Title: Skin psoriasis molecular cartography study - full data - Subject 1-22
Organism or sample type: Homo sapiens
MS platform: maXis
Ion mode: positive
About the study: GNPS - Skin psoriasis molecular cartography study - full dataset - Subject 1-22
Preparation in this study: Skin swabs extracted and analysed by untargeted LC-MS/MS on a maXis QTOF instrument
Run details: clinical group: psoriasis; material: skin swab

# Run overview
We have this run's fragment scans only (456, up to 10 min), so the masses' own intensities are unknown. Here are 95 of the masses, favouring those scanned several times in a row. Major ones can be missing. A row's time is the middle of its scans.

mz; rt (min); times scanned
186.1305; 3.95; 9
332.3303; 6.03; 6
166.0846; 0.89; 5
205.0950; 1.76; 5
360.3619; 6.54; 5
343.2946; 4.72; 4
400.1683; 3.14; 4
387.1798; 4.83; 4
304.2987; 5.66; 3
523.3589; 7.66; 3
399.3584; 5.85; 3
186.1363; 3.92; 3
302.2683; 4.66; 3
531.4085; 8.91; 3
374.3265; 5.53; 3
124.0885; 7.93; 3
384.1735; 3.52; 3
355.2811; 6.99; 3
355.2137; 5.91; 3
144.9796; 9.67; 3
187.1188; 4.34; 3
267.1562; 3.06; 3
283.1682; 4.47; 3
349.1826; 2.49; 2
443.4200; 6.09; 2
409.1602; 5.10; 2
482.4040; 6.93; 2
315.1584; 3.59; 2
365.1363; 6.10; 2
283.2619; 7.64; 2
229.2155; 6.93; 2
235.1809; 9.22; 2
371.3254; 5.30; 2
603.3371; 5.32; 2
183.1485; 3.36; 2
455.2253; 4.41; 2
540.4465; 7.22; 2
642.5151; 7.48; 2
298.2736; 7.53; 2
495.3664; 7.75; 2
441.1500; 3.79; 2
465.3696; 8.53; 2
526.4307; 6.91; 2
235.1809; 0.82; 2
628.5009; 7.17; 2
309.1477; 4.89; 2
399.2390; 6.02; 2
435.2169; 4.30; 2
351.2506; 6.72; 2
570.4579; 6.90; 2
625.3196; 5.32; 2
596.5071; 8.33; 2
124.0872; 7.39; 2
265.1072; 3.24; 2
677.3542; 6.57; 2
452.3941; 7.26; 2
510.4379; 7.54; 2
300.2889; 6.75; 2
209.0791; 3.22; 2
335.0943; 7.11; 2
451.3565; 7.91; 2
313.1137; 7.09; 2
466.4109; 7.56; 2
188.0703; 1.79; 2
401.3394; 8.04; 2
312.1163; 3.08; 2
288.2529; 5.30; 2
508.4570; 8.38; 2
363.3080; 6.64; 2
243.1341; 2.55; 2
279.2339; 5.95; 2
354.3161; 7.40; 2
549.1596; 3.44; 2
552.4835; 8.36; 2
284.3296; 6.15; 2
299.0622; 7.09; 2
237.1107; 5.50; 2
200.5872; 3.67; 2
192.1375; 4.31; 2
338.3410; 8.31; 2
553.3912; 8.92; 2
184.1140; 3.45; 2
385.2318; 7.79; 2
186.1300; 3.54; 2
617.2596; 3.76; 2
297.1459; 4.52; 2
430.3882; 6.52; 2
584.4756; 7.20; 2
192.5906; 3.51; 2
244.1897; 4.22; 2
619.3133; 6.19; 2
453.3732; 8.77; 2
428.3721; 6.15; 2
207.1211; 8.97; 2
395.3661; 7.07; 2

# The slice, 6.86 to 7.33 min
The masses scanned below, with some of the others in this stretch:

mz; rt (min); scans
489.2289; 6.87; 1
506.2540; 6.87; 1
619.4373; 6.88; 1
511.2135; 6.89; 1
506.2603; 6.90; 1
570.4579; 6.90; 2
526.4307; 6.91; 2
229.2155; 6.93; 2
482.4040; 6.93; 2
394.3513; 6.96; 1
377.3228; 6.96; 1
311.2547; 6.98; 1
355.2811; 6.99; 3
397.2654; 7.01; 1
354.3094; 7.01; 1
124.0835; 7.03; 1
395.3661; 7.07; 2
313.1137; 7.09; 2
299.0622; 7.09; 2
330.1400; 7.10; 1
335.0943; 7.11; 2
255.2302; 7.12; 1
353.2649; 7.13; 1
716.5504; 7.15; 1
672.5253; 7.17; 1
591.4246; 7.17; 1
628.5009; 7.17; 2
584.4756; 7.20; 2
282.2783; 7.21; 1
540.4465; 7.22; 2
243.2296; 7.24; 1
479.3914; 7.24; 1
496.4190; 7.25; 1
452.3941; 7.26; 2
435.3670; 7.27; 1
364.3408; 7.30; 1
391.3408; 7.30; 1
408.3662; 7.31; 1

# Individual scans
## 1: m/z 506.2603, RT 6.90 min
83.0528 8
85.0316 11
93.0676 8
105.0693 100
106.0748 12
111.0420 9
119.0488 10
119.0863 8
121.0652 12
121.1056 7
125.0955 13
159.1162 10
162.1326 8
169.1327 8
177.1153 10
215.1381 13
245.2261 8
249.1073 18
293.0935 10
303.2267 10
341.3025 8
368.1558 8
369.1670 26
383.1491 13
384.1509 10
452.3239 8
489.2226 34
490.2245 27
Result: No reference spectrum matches. No formula scored well. By mass alone: 159.1162 C12H15+, 119.0863 C9H11+, 105.0693 C8H9+.

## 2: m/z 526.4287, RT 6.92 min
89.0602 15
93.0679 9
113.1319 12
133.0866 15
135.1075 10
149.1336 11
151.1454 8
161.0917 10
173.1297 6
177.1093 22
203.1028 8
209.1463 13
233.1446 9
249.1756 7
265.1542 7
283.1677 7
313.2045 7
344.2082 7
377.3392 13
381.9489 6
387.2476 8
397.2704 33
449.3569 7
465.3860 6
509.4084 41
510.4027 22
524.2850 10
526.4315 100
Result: Tentative composition C27H60NO8+. This scan alone may not settle the call.

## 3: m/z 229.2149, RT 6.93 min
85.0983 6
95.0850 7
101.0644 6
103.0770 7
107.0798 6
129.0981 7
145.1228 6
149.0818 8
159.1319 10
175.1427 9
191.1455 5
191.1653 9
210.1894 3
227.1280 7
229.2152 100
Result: Ion formula C14H29O2+; adduct and structure open. This scan alone may not settle the call.

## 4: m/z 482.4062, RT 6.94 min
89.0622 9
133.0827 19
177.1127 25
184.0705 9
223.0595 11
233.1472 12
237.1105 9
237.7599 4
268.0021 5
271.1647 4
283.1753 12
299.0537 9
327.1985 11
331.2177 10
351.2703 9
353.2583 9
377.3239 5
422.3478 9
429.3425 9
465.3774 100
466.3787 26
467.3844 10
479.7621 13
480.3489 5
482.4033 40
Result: C25H56NO7+; most likely C25H52O7 as [M+NH4]+. No structure assigned. Confidence 0.82. Class: Organooxygen compounds. This scan alone may not settle the call.
Peaks: 482.4033 C25H56NO7+ (precursor); 465.3774 C25H53O7+ loss of NH3; 422.3478 C22H48NO6+ loss of C3H8O; 377.3239 C21H45O5+; 283.1753 C12H27O7+
Structure candidates for C25H52O7 [M+NH4]+, most likely first: CCCCCCCCCCCCCOCCOCCOCCOCCOCCOCCO (0.27); CC(C)CCCCCCCCCCOCCOCCOCCOCCOCCOCCO (0.12); none of these (0.61)

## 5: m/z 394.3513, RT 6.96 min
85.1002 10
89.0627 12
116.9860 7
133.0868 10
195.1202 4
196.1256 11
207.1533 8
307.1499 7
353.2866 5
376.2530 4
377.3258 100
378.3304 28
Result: C21H48NO5+; most likely C21H44O5 as [M+NH4]+. No structure assigned. This scan alone may not settle the call. Confidence 0.92.
Peaks: 377.3258 C21H45O5+ loss of NH3; 85.1002 C6H13+
Structure candidates for C21H44O5 [M+NH4]+, most likely first: 2-[2-[2-(2-tridecoxyethoxy)ethoxy]ethoxy]ethanol, CCCCCCCCCCCCCOCCOCCOCCOCCO (0.21); 2-[2-[2-[2-(11-methyldodecoxy)ethoxy]ethoxy]ethoxy]ethanol, CC(C)CCCCCCCCCCOCCOCCOCCOCCO (0.09); CCCCCCCCCC(C)CCOCCOCCOCCOCCO (in silico) (0.03); none of these (0.67)

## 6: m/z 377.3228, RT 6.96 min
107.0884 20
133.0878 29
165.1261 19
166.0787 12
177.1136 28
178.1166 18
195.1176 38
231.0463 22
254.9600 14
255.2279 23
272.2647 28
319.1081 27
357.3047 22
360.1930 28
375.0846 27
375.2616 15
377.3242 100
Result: Comes out with scan 5, and the two masses fit one molecule, C21H44O5, as [M+NH4]+ there and [M+H]+ here. The ion is then C21H45O5+.

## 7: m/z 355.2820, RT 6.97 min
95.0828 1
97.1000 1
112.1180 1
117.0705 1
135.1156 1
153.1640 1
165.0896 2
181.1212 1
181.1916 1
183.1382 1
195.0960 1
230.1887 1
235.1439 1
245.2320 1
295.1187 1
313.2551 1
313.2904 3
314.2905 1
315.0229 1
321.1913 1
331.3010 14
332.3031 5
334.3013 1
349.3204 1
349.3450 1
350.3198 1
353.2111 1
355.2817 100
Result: Tentative composition C21H39O4+. This scan alone may not settle the call.

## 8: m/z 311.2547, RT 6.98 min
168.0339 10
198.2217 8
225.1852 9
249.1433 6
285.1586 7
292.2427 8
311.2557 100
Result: Tentative composition C17H36NaO3+. This ion alone may not settle the call.

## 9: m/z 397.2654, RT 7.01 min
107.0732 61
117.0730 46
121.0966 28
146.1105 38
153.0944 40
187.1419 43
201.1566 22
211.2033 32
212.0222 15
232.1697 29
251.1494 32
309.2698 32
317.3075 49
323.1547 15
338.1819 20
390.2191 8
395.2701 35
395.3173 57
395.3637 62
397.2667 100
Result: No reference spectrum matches. No formula scored well. Neutral losses: SO3 to 317.3075. By mass alone: 121.0966 C4H13N2O2+.

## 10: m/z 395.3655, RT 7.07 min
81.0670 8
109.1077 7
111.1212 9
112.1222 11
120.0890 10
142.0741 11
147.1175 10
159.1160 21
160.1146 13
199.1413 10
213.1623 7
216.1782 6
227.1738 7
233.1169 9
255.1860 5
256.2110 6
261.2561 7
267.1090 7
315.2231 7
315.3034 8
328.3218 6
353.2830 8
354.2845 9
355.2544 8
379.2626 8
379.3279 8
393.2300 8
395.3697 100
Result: Ion formula C29H47+; adduct and structure open. This scan alone may not settle the call.

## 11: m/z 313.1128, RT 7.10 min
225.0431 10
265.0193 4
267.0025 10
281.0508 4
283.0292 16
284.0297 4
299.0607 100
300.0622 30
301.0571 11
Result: Likely siloxane background ion. Confidence 0.95.

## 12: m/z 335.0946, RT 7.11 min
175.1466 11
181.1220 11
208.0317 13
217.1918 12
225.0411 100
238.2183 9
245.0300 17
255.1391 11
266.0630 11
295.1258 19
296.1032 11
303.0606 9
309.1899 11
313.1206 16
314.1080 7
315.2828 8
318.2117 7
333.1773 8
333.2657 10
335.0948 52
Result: Likely siloxane background ion. This scan alone may not settle the call. Confidence 0.93.

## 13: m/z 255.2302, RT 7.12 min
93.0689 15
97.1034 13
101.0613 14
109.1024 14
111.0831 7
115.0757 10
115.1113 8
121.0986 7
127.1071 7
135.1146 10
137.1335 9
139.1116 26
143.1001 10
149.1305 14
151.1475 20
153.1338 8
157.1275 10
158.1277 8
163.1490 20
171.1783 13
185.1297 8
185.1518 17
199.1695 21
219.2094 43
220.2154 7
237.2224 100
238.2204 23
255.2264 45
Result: Ion formula C16H31O2+; adduct and structure open. Confidence 0.95.
Peaks: 237.2224 C16H29O+ loss of H2O; 219.2094 C16H27+ loss of 2 H2O; 199.1695 C12H23O2+ loss of C4H8; 151.1475 C11H19+; 139.1116 C9H15O+; 137.1335 C10H17+; 115.1113 C7H15O+; 115.0757 C6H11O2+; 93.0689 C7H9+

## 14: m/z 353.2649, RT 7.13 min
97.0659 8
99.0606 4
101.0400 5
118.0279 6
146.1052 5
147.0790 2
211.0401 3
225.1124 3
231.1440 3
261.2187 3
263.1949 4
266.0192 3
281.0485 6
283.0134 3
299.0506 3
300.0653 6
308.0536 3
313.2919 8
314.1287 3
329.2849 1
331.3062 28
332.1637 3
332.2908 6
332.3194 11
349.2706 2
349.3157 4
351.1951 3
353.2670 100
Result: Ion formula C19H38NaO4+; adduct and structure open. This ion alone may not settle the call.

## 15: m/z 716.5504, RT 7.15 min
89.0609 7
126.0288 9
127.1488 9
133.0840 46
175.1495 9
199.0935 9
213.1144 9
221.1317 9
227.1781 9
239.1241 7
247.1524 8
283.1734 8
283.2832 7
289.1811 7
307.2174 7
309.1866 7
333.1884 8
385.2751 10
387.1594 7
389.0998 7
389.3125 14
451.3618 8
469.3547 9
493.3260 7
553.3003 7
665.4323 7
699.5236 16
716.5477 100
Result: Tentative composition C36H78NO12+. This scan alone may not settle the call.

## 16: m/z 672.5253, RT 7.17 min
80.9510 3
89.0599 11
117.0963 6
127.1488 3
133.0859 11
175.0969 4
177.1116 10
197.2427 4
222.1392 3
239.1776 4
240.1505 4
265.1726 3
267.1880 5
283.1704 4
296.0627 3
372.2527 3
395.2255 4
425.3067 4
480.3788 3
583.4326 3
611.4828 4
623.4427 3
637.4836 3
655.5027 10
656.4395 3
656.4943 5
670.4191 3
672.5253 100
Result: Tentative composition C34H74NO11+. Confidence 0.61.
Peaks: 672.5253 C34H74NO11+ (precursor); 656.4943 C33H70NO11+ loss of CH4; 655.5027 C34H71O11+ loss of NH3; 637.4836 C34H69O10+ loss of H2O + NH3; 283.1704 C19H23O2+; 240.1505 C17H20O+•; 239.1776 C18H23+; 222.1392 C17H18+•; 177.1116 C8H17O4+; 175.0969 C8H15O4+; 133.0859 C6H13O3+; 127.1488 C9H19+; 89.0599 C4H9O2+

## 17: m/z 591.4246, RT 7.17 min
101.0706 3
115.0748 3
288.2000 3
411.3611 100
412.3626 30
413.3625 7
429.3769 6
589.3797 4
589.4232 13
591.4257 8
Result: C35H59O7+; most likely C35H58O7 as [M+H]+. No structure assigned. Confidence 0.92.
Peaks: 591.4257 C35H59O7+ (precursor); 413.3625 C25H49O4+; 411.3611 C29H47O+
Structure candidates for C35H58O7 [M+H]+, most likely first: CCC(CCC(C)C1CCC2C3C(=O)C=C4CC(OC5OC(CO)C(O)C(O)C5O)CCC4(C)C3CCC12C)C(C)C (0.47); none of these (0.53)

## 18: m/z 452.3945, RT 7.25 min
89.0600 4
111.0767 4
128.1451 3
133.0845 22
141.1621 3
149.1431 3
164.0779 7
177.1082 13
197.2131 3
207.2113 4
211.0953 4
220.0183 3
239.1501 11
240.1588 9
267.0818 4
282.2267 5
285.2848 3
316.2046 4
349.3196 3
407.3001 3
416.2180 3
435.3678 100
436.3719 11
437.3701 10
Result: Ion formula C24H54NO6+; adduct and structure open. This ion alone may not settle the call. Confidence 0.91.
Peaks: 435.3678 C24H51O6+ loss of NH3; 239.1501 C10H23O6+; 207.2113 C15H27+

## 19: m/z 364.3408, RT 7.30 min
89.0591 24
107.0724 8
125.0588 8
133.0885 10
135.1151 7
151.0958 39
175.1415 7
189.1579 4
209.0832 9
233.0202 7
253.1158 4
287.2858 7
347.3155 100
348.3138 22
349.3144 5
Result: C20H46NO4+; most likely C20H42O4 as [M+NH4]+. No structure assigned. Confidence 0.96. Class: Organooxygen compounds.
Peaks: 347.3155 C20H43O4+ loss of NH3; 151.0958 C6H15O4+
Structure candidates for C20H42O4 [M+NH4]+, most likely first: 2-[2-(2-tetradecoxyethoxy)ethoxy]ethanol, CCCCCCCCCCCCCCOCCOCCOCCO (0.47); none of these (0.53)

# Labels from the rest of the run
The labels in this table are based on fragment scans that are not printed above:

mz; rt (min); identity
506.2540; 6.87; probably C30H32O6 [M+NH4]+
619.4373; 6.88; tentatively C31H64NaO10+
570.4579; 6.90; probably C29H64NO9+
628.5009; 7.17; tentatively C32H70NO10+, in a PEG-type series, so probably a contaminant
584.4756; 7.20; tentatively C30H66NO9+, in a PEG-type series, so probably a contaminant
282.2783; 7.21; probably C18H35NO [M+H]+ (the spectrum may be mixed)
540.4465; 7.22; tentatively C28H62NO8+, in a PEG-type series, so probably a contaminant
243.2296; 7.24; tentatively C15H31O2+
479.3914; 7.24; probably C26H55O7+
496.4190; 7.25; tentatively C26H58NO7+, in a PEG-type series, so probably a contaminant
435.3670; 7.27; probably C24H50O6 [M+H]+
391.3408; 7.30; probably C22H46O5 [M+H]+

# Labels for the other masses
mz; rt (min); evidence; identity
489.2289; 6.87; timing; probably [M+H]+ of the molecule that gives 506.2540 (C30H32O6)
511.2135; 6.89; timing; probably [M+Na]+ of the molecule that gives 506.2540 (C30H32O6)
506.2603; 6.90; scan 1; not assigned
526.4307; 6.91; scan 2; tentatively C27H60NO8+
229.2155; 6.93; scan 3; probably C14H29O2+
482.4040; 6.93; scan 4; probably C25H52O7 [M+NH4]+
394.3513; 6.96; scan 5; probably C21H44O5 [M+NH4]+
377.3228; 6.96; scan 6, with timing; probably [M+H]+ of the molecule that gives 394.3513 (C21H44O5)
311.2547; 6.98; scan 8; tentatively C17H36NaO3+
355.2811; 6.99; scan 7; tentatively C21H39O4+
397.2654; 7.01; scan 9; not assigned
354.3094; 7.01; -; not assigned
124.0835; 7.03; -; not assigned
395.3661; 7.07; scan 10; probably C29H47+
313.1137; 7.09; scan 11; probably a siloxane background ion
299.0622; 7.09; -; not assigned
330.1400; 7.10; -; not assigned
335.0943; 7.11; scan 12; probably a siloxane background ion
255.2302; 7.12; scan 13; C16H31O2+
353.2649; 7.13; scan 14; probably C19H38NaO4+
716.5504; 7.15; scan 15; tentatively C36H78NO12+, in a PEG-type series, so probably a contaminant
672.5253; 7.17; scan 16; tentatively C34H74NO11+, in a PEG-type series, so probably a contaminant
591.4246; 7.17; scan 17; probably C35H58O7 [M+H]+
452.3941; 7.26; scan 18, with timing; probably [M+NH4]+ of the molecule that gives 435.3670 (C24H50O6)
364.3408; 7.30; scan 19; probably C20H42O4 [M+NH4]+, in a PEG-type series, so probably a contaminant
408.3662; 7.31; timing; probably [M+NH4]+ of the molecule that gives 391.3408 (C22H46O5)

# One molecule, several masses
- At 6.87 min, 3 masses probably come from one molecule, C30H32O6: 506.2540 [M+NH4]+, 489.2289 [M+H]+ and 511.2135 [M+Na]+.
- At 6.96 min, 2 masses probably come from one molecule, C21H44O5: 394.3513 [M+NH4]+ and 377.3228 [M+H]+.
- At 7.27 min, 2 masses probably come from one molecule, C24H50O6: 435.3670 [M+H]+ and 452.3941 [M+NH4]+.
- At 7.30 min, 2 masses probably come from one molecule, C22H46O5: 391.3408 [M+H]+ and 408.3662 [M+NH4]+.